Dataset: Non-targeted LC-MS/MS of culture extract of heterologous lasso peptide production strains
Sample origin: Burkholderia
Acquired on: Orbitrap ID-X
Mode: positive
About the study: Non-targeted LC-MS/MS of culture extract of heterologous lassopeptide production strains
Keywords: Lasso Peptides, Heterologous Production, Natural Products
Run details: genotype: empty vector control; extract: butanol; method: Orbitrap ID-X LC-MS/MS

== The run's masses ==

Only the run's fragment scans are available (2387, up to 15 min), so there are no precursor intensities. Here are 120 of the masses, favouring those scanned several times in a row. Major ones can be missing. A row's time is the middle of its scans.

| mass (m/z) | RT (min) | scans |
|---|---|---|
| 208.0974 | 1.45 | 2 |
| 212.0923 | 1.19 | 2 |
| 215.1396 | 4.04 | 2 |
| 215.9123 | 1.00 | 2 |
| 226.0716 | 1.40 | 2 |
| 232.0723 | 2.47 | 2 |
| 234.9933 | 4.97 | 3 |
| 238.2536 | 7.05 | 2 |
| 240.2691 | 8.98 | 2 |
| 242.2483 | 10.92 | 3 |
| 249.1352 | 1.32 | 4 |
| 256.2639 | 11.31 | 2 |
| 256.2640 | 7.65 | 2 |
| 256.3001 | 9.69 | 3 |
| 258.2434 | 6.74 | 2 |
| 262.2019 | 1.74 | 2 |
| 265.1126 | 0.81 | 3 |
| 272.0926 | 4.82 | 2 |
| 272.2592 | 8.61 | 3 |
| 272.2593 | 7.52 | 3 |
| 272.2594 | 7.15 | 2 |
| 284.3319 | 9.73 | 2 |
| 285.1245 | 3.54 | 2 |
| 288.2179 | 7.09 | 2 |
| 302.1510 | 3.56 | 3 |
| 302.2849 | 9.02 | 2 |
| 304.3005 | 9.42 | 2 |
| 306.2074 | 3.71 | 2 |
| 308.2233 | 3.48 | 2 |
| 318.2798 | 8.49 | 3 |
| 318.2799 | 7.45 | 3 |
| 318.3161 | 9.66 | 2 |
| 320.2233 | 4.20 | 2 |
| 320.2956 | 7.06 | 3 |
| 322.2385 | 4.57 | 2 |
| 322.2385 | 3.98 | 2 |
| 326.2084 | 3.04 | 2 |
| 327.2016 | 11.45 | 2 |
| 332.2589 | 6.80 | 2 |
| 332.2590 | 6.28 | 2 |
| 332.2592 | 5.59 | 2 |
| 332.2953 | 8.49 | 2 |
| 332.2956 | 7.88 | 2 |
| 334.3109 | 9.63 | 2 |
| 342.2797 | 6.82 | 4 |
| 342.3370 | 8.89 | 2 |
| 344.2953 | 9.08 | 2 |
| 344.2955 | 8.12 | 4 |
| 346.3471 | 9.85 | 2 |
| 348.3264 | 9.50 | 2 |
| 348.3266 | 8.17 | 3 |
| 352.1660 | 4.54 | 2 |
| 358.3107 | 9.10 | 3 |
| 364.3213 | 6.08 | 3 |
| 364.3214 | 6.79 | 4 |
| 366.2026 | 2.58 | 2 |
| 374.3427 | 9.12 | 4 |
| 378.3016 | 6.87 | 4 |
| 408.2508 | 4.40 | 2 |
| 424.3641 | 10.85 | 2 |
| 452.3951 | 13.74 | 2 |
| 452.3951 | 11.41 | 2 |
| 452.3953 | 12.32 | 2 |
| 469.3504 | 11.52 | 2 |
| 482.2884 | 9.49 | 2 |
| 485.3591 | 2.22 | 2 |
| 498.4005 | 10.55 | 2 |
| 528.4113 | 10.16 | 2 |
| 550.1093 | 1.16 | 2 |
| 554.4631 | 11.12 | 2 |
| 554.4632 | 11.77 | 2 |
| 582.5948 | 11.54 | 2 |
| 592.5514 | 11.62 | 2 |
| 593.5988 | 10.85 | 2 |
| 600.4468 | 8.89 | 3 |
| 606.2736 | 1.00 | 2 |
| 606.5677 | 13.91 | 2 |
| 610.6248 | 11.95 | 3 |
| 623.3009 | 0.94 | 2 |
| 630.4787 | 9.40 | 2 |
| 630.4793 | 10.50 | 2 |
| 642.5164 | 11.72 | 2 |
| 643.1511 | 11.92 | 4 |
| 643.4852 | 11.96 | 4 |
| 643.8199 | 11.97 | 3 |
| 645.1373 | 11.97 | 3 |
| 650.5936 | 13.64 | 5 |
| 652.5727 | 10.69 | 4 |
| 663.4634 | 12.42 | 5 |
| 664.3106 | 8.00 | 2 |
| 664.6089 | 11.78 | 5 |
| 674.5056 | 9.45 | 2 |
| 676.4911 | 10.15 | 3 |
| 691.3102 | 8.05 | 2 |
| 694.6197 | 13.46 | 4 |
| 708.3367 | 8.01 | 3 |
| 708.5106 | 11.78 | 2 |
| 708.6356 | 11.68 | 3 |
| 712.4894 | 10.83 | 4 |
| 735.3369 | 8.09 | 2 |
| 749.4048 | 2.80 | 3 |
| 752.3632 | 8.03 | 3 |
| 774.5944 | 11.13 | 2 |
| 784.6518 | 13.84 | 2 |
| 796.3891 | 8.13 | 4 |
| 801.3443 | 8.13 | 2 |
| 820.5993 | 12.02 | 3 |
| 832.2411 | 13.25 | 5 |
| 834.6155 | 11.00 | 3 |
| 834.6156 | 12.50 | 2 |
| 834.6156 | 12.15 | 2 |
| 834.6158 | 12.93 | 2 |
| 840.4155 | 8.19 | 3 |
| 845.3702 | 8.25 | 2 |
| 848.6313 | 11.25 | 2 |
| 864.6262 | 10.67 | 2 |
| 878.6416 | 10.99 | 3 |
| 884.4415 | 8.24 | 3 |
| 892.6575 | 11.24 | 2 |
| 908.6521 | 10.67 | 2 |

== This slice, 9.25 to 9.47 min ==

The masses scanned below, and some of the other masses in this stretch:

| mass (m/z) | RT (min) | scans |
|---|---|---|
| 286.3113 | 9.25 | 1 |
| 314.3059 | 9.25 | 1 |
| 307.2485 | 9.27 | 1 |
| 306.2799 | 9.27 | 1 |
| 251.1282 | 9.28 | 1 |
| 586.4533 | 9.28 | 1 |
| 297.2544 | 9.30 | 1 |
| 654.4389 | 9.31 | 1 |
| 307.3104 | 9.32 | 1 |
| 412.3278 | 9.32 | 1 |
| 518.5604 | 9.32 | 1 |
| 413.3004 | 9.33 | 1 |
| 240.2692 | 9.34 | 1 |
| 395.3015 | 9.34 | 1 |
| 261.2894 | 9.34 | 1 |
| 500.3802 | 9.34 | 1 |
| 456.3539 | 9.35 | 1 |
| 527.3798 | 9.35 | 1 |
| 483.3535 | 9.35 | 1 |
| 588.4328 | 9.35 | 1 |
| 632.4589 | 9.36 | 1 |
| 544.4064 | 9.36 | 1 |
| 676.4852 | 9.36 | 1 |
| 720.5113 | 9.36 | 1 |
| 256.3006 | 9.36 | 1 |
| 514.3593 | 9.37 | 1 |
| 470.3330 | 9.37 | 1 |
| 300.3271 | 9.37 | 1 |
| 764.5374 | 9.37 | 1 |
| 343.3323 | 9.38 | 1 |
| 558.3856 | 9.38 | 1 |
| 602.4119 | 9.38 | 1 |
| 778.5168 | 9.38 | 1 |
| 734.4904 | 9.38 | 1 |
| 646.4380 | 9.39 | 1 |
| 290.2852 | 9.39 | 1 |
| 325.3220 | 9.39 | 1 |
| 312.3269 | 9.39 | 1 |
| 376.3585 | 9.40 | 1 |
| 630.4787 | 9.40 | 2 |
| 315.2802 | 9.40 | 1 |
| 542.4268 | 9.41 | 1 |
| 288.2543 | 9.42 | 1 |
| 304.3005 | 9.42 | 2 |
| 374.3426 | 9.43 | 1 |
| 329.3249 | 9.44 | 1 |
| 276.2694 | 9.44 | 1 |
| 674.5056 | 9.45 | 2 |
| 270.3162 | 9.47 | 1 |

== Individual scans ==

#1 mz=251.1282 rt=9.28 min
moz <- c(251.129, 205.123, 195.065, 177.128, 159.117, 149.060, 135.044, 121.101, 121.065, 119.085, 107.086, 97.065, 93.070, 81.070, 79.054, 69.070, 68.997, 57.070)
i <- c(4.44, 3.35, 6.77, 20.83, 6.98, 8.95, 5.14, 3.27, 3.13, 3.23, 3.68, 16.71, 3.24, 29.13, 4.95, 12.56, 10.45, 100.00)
C14H19O4+; most likely C14H18O4 as [M+H]+. No structure assigned. (p = 0.99).
Peaks: 251.129: C14H19O4+ precursor; 195.065: C10H11O4+ loss of C4H8; 177.128: C12H17O+ loss of C2H2O3; 159.117: C12H15+ loss of C2H4O4; 149.060: C9H9O2+ loss of C5H10O2; 135.044: C8H7O2+ loss of C6H12O2; 97.065: C6H9O+ loss of C8H10O3; 81.070: C6H9+ loss of C8H10O4; 79.054: C6H7+ loss of C8H12O4; 69.070: C5H9+ loss of C9H10O4; 68.997: C3HO2+ loss of C11H18O2; 57.070: C4H9+ loss of C10H10O4
Ranked candidates for C14H18O4 [M+H]+: 0.10 3,6-ditert-butylfuro[3,2-b]furan-2,5-dione, CC(C)(C)C1=C2OC(=O)C(C(C)(C)C)=C2OC1=O; 0.07 1,4-ditert-butylfuro[3,4-c]furan-3,6-dione, CC(C)(C)C1=C2C(=O)OC(C(C)(C)C)=C2C(=O)O1; 0.06 C=CC1(C)COC(=O)C12OC(C(C)CC)=CC2=O; 0.77 none of these

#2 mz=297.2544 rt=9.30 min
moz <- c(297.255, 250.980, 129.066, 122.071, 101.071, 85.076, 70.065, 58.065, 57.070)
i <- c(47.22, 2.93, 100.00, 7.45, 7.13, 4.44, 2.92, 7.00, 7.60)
Best ion formula, uncertain: C17H33N2O2+. (p = 0.73).
Peaks: 297.255: C17H33N2O2+ precursor; 129.066: C5H9N2O2+ loss of C12H24; 101.071: C4H9N2O+ loss of C13H24O; 85.076: C4H9N2+; 58.065: C3H8N+; 57.070: C4H9+
Ranked candidates for C17H32N2O2 [M+H]+: 0.20 3-dodecyl-5,5-dimethylimidazolidine-2,4-dione, CCCCCCCCCCCCN1C(=O)NC(C)(C)C1=O; 0.80 none of these

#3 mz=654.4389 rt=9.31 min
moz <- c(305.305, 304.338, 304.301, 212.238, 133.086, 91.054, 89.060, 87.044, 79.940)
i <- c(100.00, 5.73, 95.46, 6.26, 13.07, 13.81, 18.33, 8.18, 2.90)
Best ion formula, uncertain: C30H65NNaO12+. Another ion of the same compound would help confirm this. (p = 0.87).
Peaks: 133.086: C6H13O3+; 91.054: C7H7+; 89.060: C4H9O2+; 87.044: C4H7O2+

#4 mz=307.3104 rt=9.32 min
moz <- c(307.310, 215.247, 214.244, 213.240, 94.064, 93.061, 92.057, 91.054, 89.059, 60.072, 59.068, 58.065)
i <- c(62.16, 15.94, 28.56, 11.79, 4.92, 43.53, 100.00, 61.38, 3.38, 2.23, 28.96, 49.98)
Low-mass fragments fit 91.054 C7H7+, 58.065 C3H8N+. Possible markers: 91.054 (benzyl or tropylium). Formula: undetermined. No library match.

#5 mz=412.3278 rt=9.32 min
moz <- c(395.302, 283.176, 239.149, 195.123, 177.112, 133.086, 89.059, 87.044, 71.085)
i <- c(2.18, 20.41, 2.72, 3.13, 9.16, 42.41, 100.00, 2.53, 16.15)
C20H46NO7+; most likely C20H42O7 as [M+NH4]+. No structure assigned. (p = 0.98). Class: Organooxygen compounds.
Peaks: 283.176: C12H27O7+ loss of C8H19N; 177.112: C8H17O4+; 133.086: C6H13O3+; 89.059: C4H9O2+; 71.085: C5H11+
Ranked candidates for C20H42O7 [M+NH4]+: 0.47 CCCCCCCCOCCOCCOCCOCCOCCOCCO; 0.04 CCCCC(CC)COCCOCCOCCOCCOCCOCCO; 0.49 none of these

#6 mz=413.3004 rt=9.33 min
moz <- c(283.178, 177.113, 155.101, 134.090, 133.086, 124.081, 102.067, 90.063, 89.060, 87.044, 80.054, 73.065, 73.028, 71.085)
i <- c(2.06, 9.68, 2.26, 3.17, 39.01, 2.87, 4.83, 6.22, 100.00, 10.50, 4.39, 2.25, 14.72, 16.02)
Low-mass fragments fit 133.086 C6H13O3+, 89.060 C4H9O2+, 87.044 C4H7O2+, 73.028 C3H5O2+, 71.085 C5H11+. Possible markers: 133.086 (polyethylene glycol unit), 89.060 (polyethylene glycol unit). Formula: undetermined. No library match.

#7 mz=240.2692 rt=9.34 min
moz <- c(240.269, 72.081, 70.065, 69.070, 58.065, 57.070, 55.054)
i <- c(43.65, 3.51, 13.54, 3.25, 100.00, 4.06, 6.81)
The ion is C16H34N+. (p = 1.00).
Peaks: 240.269: C16H34N+ precursor; 70.065: C4H8N+ loss of C12H26; 58.065: C3H8N+ loss of C13H26; 57.070: C4H9+ loss of C12H25N; 55.054: C4H7+ loss of C12H27N

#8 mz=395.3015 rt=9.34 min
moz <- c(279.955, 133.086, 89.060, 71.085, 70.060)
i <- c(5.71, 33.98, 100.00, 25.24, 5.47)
Appears at about the same time as scan 5, and the two masses fit one molecule, C20H42O7, as [M+NH4]+ there and [M+H]+ here. [M+H]+ of C20H42O7, probably CCCCCCCCOCCOCCOCCOCCOCCOCCO. (p = 0.71). Class: Organooxygen compounds.
Peaks: 133.086: C6H13O3+ from *CCOCCOCCO; 89.060: C4H9O2+ from *CCOCCO; 71.085: C5H11+ from *CCCCC
Ranked candidates for C20H42O7 [M+H]+: 0.71 CCCCCCCCOCCOCCOCCOCCOCCOCCO; 0.29 none of these

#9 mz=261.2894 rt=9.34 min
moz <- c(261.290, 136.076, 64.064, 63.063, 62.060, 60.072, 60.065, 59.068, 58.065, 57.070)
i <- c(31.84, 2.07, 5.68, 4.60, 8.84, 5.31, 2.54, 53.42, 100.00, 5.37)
Low-mass fragments fit 62.060 C2H8NO+, 58.065 C3H8N+, 57.070 C4H9+. Formula: undetermined. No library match.

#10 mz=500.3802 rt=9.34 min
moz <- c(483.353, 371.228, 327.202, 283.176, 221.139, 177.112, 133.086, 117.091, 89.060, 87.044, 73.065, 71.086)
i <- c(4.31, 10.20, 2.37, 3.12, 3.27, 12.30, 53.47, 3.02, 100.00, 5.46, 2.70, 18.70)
Tentatively CCCCCCCCOCCOCCOCCOCCOCCOCCOCCOCCO (C24H50O9, [M+NH4]+). (p = 0.65). Class: Organooxygen compounds.
Peaks: 483.353: C24H51O9+ loss of NH3; 371.228: C16H35O9+ loss of C8H19N; 177.112: C8H17O4+; 133.086: C6H13O3+; 89.060: C4H9O2+; 87.044: C4H7O2+; 71.086: C5H11+
Ranked candidates for C24H50O9 [M+NH4]+: 0.65 CCCCCCCCOCCOCCOCCOCCOCCOCCOCCOCCO; 0.35 none of these

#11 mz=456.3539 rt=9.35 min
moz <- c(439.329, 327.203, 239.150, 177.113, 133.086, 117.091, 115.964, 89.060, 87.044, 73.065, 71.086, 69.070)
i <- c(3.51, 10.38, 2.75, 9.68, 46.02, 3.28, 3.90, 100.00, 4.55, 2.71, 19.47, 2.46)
C22H50NO8+; most likely C22H46O8 as [M+NH4]+. No structure assigned. (p = 1.00). Class: Organooxygen compounds.
Peaks: 177.113: C8H17O4+; 133.086: C6H13O3+; 89.060: C4H9O2+; 87.044: C4H7O2+; 71.086: C5H11+
Ranked candidates for C22H46O8 [M+NH4]+: 0.47 CCCCCCCCOCCOCCOCCOCCOCCOCCOCCO; 0.09 CCCCC(CC)COCCOCCOCCOCCOCCOCCOCCO; 0.44 none of these

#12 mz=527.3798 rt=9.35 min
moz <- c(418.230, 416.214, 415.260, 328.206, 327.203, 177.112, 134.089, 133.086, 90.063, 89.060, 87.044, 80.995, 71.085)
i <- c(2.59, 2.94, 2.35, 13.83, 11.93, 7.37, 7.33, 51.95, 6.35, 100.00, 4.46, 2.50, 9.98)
C26H55O10+; most likely C26H54O10 as [M+H]+. No structure assigned. (p = 0.97). Class: Organooxygen compounds.
Peaks: 177.112: C8H17O4+; 133.086: C6H13O3+; 89.060: C4H9O2+; 87.044: C4H7O2+; 71.085: C5H11+
Ranked candidates for C26H54O10 [M+H]+: 0.36 CCCCCCCCOCCOCCOCCOCCOCCOCCOCCOCCOCCO; 0.64 none of these

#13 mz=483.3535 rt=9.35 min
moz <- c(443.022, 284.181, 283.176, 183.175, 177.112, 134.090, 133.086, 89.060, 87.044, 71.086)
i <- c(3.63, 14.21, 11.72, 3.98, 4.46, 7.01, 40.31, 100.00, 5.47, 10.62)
Elutes with scan 10, and together they fit one molecule, C24H50O9, as [M+NH4]+ there and [M+H]+ here. So this ion is probably C24H51O9+.
Peaks: 177.112: C8H17O4+; 133.086: C6H13O3+; 89.060: C4H9O2+; 87.044: C4H7O2+; 71.086: C5H11+

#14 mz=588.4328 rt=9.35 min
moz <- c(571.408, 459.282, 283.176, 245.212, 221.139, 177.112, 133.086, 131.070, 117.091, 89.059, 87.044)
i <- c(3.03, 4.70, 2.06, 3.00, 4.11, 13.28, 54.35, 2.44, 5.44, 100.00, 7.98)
C28H62NO11+; most likely C28H58O11 as [M+NH4]+. No structure assigned. (p = 0.97). Class: Organooxygen compounds.
Peaks: 221.139: C10H21O5+; 177.112: C8H17O4+; 133.086: C6H13O3+; 117.091: C6H13O2+; 89.059: C4H9O2+; 87.044: C4H7O2+
Ranked candidates for C28H58O11 [M+NH4]+: 0.35 CCCCCCCCOCCOCCOCCOCCOCCOCCOCCOCCOCCOCCO; 0.07 CCCCC(CC)COCCOCCOCCOCCOCCOCCOCCOCCOCCOCCO; 0.58 none of these

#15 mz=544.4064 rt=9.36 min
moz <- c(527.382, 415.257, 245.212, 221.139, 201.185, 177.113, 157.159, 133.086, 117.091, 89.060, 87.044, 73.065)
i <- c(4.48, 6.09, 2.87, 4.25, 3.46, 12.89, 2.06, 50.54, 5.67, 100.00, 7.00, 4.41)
Elutes with scan 12, and together they fit one molecule, C26H54O10, as [M+H]+ there and [M+NH4]+ here. Tentatively CCCCCCCCOCCOCCOCCOCCOCCOCCOCCOCCOCCO (C26H54O10, [M+NH4]+). (p = 0.66). Class: Organooxygen compounds.
Peaks: 221.139: C10H21O5+; 177.113: C8H17O4+; 133.086: C6H13O3+; 117.091: C6H13O2+; 89.060: C4H9O2+; 87.044: C4H7O2+; 73.065: C4H9O+
Ranked candidates for C26H54O10 [M+NH4]+: 0.66 CCCCCCCCOCCOCCOCCOCCOCCOCCOCCOCCOCCO; 0.04 CCCCC(CC)COCCOCCOCCOCCOCCOCCOCCOCCOCCO; 0.30 none of these

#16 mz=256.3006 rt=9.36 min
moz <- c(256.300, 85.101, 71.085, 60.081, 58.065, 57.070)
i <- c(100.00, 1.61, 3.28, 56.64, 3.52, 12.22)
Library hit: Trimethyltetradecylammonium; C17H38N; [M]+; CCCCCCCCCCCCCC[N+](C)(C)C. Branching and double-bond position are not determined by this spectrum. Belongs to Organonitrogen compounds.
Peaks: 256.300: C17H38N+ precursor; 85.101: C6H13+ loss of C11H25N; 71.085: C5H11+ loss of C12H27N; 60.081: C3H10N+ loss of C14H28; 58.065: C3H8N+ loss of C14H30; 57.070: C4H9+ loss of C13H29N

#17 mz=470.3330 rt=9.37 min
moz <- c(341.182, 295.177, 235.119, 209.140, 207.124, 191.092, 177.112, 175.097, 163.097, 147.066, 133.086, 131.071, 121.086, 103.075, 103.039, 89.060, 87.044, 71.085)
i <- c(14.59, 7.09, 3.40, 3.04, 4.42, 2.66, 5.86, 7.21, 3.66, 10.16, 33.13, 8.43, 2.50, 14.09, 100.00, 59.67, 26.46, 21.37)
C22H48NO9+; most likely C22H44O9 as [M+NH4]+. No structure assigned. (p = 0.99). Class: Carboxylic acids and derivatives.
Peaks: 177.112: C8H17O4+; 175.097: C8H15O4+; 147.066: C6H11O4+; 133.086: C6H13O3+; 131.071: C6H11O3+; 103.075: C5H11O2+; 103.039: C4H7O3+; 89.060: C4H9O2+; 87.044: C4H7O2+; 71.085: C5H11+

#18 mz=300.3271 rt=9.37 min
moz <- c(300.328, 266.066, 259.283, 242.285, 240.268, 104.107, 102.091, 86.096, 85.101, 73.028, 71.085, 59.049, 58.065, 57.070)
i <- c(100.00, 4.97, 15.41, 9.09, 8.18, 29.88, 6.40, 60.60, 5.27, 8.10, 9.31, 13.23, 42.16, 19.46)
Best ion formula, uncertain: C19H42NO+. Another ion of the same compound would help confirm this. (p = 0.53).
Peaks: 300.328: C19H42NO+ precursor; 242.285: C16H36N+ loss of C3H6O; 240.268: C16H34N+ loss of C3H8O; 104.107: C5H14NO+ loss of C14H28; 102.091: C5H12NO+ loss of C14H30; 86.096: C5H12N+; 85.101: C6H13+; 71.085: C5H11+; 59.049: C3H7O+; 58.065: C3H8N+; 57.070: C4H9+

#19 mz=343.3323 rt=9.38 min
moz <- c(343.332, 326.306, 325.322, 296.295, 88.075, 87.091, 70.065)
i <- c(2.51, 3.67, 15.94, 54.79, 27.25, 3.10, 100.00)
C20H43N2O2+; most likely C20H42N2O2 as [M+H]+. No structure assigned. (p = 0.89).
Peaks: 343.332: C20H43N2O2+ precursor; 325.322: C20H41N2O+ loss of H2O; 296.295: C19H38NO+ loss of CH5NO; 88.075: C4H10NO+; 70.065: C4H8N+

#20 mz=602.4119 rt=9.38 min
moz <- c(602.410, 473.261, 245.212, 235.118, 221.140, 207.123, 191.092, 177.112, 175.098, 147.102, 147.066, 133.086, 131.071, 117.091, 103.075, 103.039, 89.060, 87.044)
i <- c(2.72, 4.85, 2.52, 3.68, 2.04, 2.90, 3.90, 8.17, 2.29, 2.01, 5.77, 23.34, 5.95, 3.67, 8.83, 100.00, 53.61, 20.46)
C28H60NO12+; most likely C28H56O12 as [M+NH4]+. No structure assigned. (p = 0.99). Class: Carboxylic acids and derivatives.
Peaks: 602.410: C28H60NO12+ precursor; 177.112: C8H17O4+; 147.066: C6H11O4+; 133.086: C6H13O3+; 131.071: C6H11O3+; 103.075: C5H11O2+; 103.039: C4H7O3+; 89.060: C4H9O2+; 87.044: C4H7O2+
Ranked candidates for C28H56O12 [M+NH4]+: 0.43 CCCCCCCCOCCOCCOCCOCCOCCOCCOCCOCCOCCOCC(=O)O; 0.08 CCCCOCCOCCOCCOCCOCCOCCOCCOCCOCCOCC(=O)OC(C)(C)C; 0.49 none of these

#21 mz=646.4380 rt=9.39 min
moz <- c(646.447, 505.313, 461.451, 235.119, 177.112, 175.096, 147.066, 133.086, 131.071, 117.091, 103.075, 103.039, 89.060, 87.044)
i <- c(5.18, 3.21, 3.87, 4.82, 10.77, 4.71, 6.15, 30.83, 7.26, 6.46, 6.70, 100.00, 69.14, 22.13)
C30H64NO13+; most likely C30H60O13 as [M+NH4]+. No structure assigned. (p = 0.99). Class: Carboxylic acids and derivatives.
Peaks: 177.112: C8H17O4+; 175.096: C8H15O4+; 147.066: C6H11O4+; 133.086: C6H13O3+; 131.071: C6H11O3+; 117.091: C6H13O2+; 103.075: C5H11O2+; 103.039: C4H7O3+; 89.060: C4H9O2+; 87.044: C4H7O2+
Ranked candidates for C30H60O13 [M+NH4]+: 0.23 CCCCCCCCOCCOCCOCCOCCOCCOCCOCCOCCOCCOCCOCC(=O)O; 0.22 CCCCOCCOCCOCCOCCOCCOCCOCCOCCOCCOCCOCC(=O)OC(C)(C)C; 0.55 none of these

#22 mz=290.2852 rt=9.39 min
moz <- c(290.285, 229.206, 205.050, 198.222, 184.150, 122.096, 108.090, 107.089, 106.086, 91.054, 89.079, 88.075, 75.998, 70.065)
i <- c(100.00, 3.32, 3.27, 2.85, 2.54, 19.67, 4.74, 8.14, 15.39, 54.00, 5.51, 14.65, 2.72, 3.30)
Best ion formula, uncertain: C20H36N+. (p = 0.88).
Peaks: 290.285: C20H36N+ precursor; 198.222: C13H28N+ loss of C7H8; 122.096: C8H12N+ loss of C12H24; 91.054: C7H7+ loss of C13H29N; 70.065: C4H8N+

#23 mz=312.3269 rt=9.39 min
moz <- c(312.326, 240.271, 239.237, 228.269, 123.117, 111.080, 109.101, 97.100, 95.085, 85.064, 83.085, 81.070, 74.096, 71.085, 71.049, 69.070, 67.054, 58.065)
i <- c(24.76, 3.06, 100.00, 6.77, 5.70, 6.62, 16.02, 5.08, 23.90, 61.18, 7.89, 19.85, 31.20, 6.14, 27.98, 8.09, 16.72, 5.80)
The ion is C20H42NO+. (p = 1.00).
Peaks: 312.326: C20H42NO+ precursor; 239.237: C16H31O+ loss of C4H11N; 228.269: C15H34N+ loss of C5H8O; 123.117: C9H15+; 111.080: C7H11O+; 109.101: C8H13+; 97.100: C7H13+; 95.085: C7H11+; 85.064: C5H9O+; 83.085: C6H11+; 81.070: C6H9+; 74.096: C4H12N+; 71.085: C5H11+; 71.049: C4H7O+; 69.070: C5H9+; 67.054: C5H7+; 58.065: C3H8N+

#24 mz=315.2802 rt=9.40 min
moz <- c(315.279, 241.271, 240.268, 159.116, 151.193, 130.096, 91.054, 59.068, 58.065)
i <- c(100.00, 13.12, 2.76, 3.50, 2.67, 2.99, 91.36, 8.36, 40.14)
Best ion formula, uncertain: C21H35N2+. (p = 0.57).
Peaks: 315.279: C21H35N2+ precursor; 91.054: C7H7+; 58.065: C3H8N+

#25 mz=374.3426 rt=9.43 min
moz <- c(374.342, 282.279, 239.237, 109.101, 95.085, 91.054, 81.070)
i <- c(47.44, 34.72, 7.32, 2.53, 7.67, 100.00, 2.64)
C25H44NO+; most likely C25H44NO as [M]+. No structure assigned. (p = 0.91). Class: Benzene and substituted derivatives.
Peaks: 374.342: C25H44NO+ precursor; 282.279: C18H36NO+ loss of C7H8; 239.237: C16H31O+ loss of C9H13N; 95.085: C7H11+; 91.054: C7H7+
Ranked candidates for C25H44NO [M]+: 0.26 benzyl-hexadecanoyl-dimethylazanium, CCCCCCCCCCCCCCCC(=O)[N+](C)(C)Cc1ccccc1; 0.06 CCCCCCCCCCC(=O)CCCCC[N+](C)(C)Cc1ccccc1 (in silico); 0.68 none of these

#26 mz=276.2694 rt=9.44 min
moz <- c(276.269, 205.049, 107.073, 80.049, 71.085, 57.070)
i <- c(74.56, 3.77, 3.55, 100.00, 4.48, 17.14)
The ion is C19H34N+. (p = 1.00).
Peaks: 276.269: C19H34N+ precursor; 80.049: C5H6N+ loss of C14H28; 71.085: C5H11+; 57.070: C4H9+

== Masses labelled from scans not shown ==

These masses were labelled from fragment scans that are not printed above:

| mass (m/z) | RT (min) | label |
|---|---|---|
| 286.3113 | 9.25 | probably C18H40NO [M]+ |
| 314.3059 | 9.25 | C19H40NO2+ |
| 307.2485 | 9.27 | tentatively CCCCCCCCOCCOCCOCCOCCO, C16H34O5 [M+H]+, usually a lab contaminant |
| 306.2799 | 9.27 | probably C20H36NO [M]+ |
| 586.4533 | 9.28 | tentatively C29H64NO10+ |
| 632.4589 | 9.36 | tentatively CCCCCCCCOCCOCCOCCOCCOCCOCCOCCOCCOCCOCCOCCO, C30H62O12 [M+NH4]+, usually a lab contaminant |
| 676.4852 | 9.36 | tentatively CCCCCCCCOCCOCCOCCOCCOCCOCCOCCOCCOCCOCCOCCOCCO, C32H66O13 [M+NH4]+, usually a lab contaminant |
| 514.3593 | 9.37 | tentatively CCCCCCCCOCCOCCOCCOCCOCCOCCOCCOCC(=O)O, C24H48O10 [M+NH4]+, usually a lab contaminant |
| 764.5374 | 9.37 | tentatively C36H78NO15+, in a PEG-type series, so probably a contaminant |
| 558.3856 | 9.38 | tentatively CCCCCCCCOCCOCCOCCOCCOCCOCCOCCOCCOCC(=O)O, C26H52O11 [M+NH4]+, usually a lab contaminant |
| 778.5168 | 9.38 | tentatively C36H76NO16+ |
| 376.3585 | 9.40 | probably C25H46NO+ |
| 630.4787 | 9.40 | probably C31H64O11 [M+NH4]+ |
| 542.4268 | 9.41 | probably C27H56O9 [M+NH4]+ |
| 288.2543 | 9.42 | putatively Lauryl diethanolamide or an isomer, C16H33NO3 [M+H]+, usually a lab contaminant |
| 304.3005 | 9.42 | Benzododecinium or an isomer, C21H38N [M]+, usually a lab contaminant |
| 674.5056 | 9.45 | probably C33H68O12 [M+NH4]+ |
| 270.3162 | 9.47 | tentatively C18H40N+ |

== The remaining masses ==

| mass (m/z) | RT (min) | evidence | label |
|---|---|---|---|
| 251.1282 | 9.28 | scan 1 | probably C14H18O4 [M+H]+ |
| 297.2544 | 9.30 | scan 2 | tentatively C17H33N2O2+ |
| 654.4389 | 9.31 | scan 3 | tentatively C30H65NNaO12+ |
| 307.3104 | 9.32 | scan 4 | unknown |
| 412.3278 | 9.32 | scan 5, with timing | probably [M+NH4]+ of the molecule that gives 395.3015 (likely CCCCCCCCOCCOCCOCCOCCOCCOCCO), usually a lab contaminant |
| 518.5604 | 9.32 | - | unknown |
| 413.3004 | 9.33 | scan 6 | unknown |
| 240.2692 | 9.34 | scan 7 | C16H34N+ |
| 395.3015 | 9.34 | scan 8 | likely CCCCCCCCOCCOCCOCCOCCOCCOCCO, C20H42O7 [M+H]+, usually a lab contaminant |
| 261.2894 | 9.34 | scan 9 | unknown |
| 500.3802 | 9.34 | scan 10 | tentatively CCCCCCCCOCCOCCOCCOCCOCCOCCOCCOCCO, C24H50O9 [M+NH4]+, usually a lab contaminant |
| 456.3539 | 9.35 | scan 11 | probably C22H46O8 [M+NH4]+, in a PEG-type series, so probably a contaminant |
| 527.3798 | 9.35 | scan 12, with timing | probably [M+H]+ of the molecule that gives 544.4064 (tentatively CCCCCCCCOCCOCCOCCOCCOCCOCCOCCOCCOCCO), usually a lab contaminant |
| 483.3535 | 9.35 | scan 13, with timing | probably [M+H]+ of the molecule that gives 500.3802 (tentatively CCCCCCCCOCCOCCOCCOCCOCCOCCOCCOCCO), usually a lab contaminant |
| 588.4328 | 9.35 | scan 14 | probably C28H58O11 [M+NH4]+, in a PEG-type series, so probably a contaminant |
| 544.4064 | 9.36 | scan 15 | tentatively CCCCCCCCOCCOCCOCCOCCOCCOCCOCCOCCOCCO, C26H54O10 [M+NH4]+, usually a lab contaminant |
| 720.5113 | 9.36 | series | likely an ethoxylated polymer, in a series 44.026 Da apart in neutral mass |
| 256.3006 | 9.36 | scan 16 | putatively Trimethyltetradecylammonium or an isomer, C17H38N [M]+, usually a lab contaminant |
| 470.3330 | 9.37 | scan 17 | probably C22H44O9 [M+NH4]+, in a PEG-type series, so probably a contaminant |
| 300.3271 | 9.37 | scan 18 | tentatively C19H42NO+ |
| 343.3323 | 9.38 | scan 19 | probably C20H42N2O2 [M+H]+ |
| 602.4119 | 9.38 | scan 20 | probably C28H56O12 [M+NH4]+, in a PEG-type series, so probably a contaminant |
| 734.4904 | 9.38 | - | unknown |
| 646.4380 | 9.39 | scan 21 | probably C30H60O13 [M+NH4]+, in a PEG-type series, so probably a contaminant |
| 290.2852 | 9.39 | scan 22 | tentatively C20H36N+ |
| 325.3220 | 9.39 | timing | probably [M+H-H2O]+ of the molecule that gives 343.3323 (C20H42N2O2) |
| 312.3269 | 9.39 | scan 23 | C20H42NO+ |
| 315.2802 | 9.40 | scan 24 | tentatively C21H35N2+ |
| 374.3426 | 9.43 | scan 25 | probably C25H44NO [M]+ |
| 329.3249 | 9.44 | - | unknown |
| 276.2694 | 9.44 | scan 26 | C19H34N+ |

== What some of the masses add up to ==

- At 9.34 min, 2 masses probably come from one molecule, likely CCCCCCCCOCCOCCOCCOCCOCCOCCO (C20H42O7), usually a lab contaminant: 395.3015 [M+H]+ and 412.3278 [M+NH4]+.
- At 9.34 min, 2 masses probably come from one molecule, tentatively CCCCCCCCOCCOCCOCCOCCOCCOCCOCCOCCO (C24H50O9), usually a lab contaminant: 500.3802 [M+NH4]+ and 483.3535 [M+H]+.
- At 9.36 min, 2 masses probably come from one molecule, tentatively CCCCCCCCOCCOCCOCCOCCOCCOCCOCCOCCOCCO (C26H54O10), usually a lab contaminant: 544.4064 [M+NH4]+ and 527.3798 [M+H]+.
- At 9.38 min, 2 masses probably come from one molecule, C20H42N2O2: 343.3323 [M+H]+ and 325.3220 [M+H-H2O]+.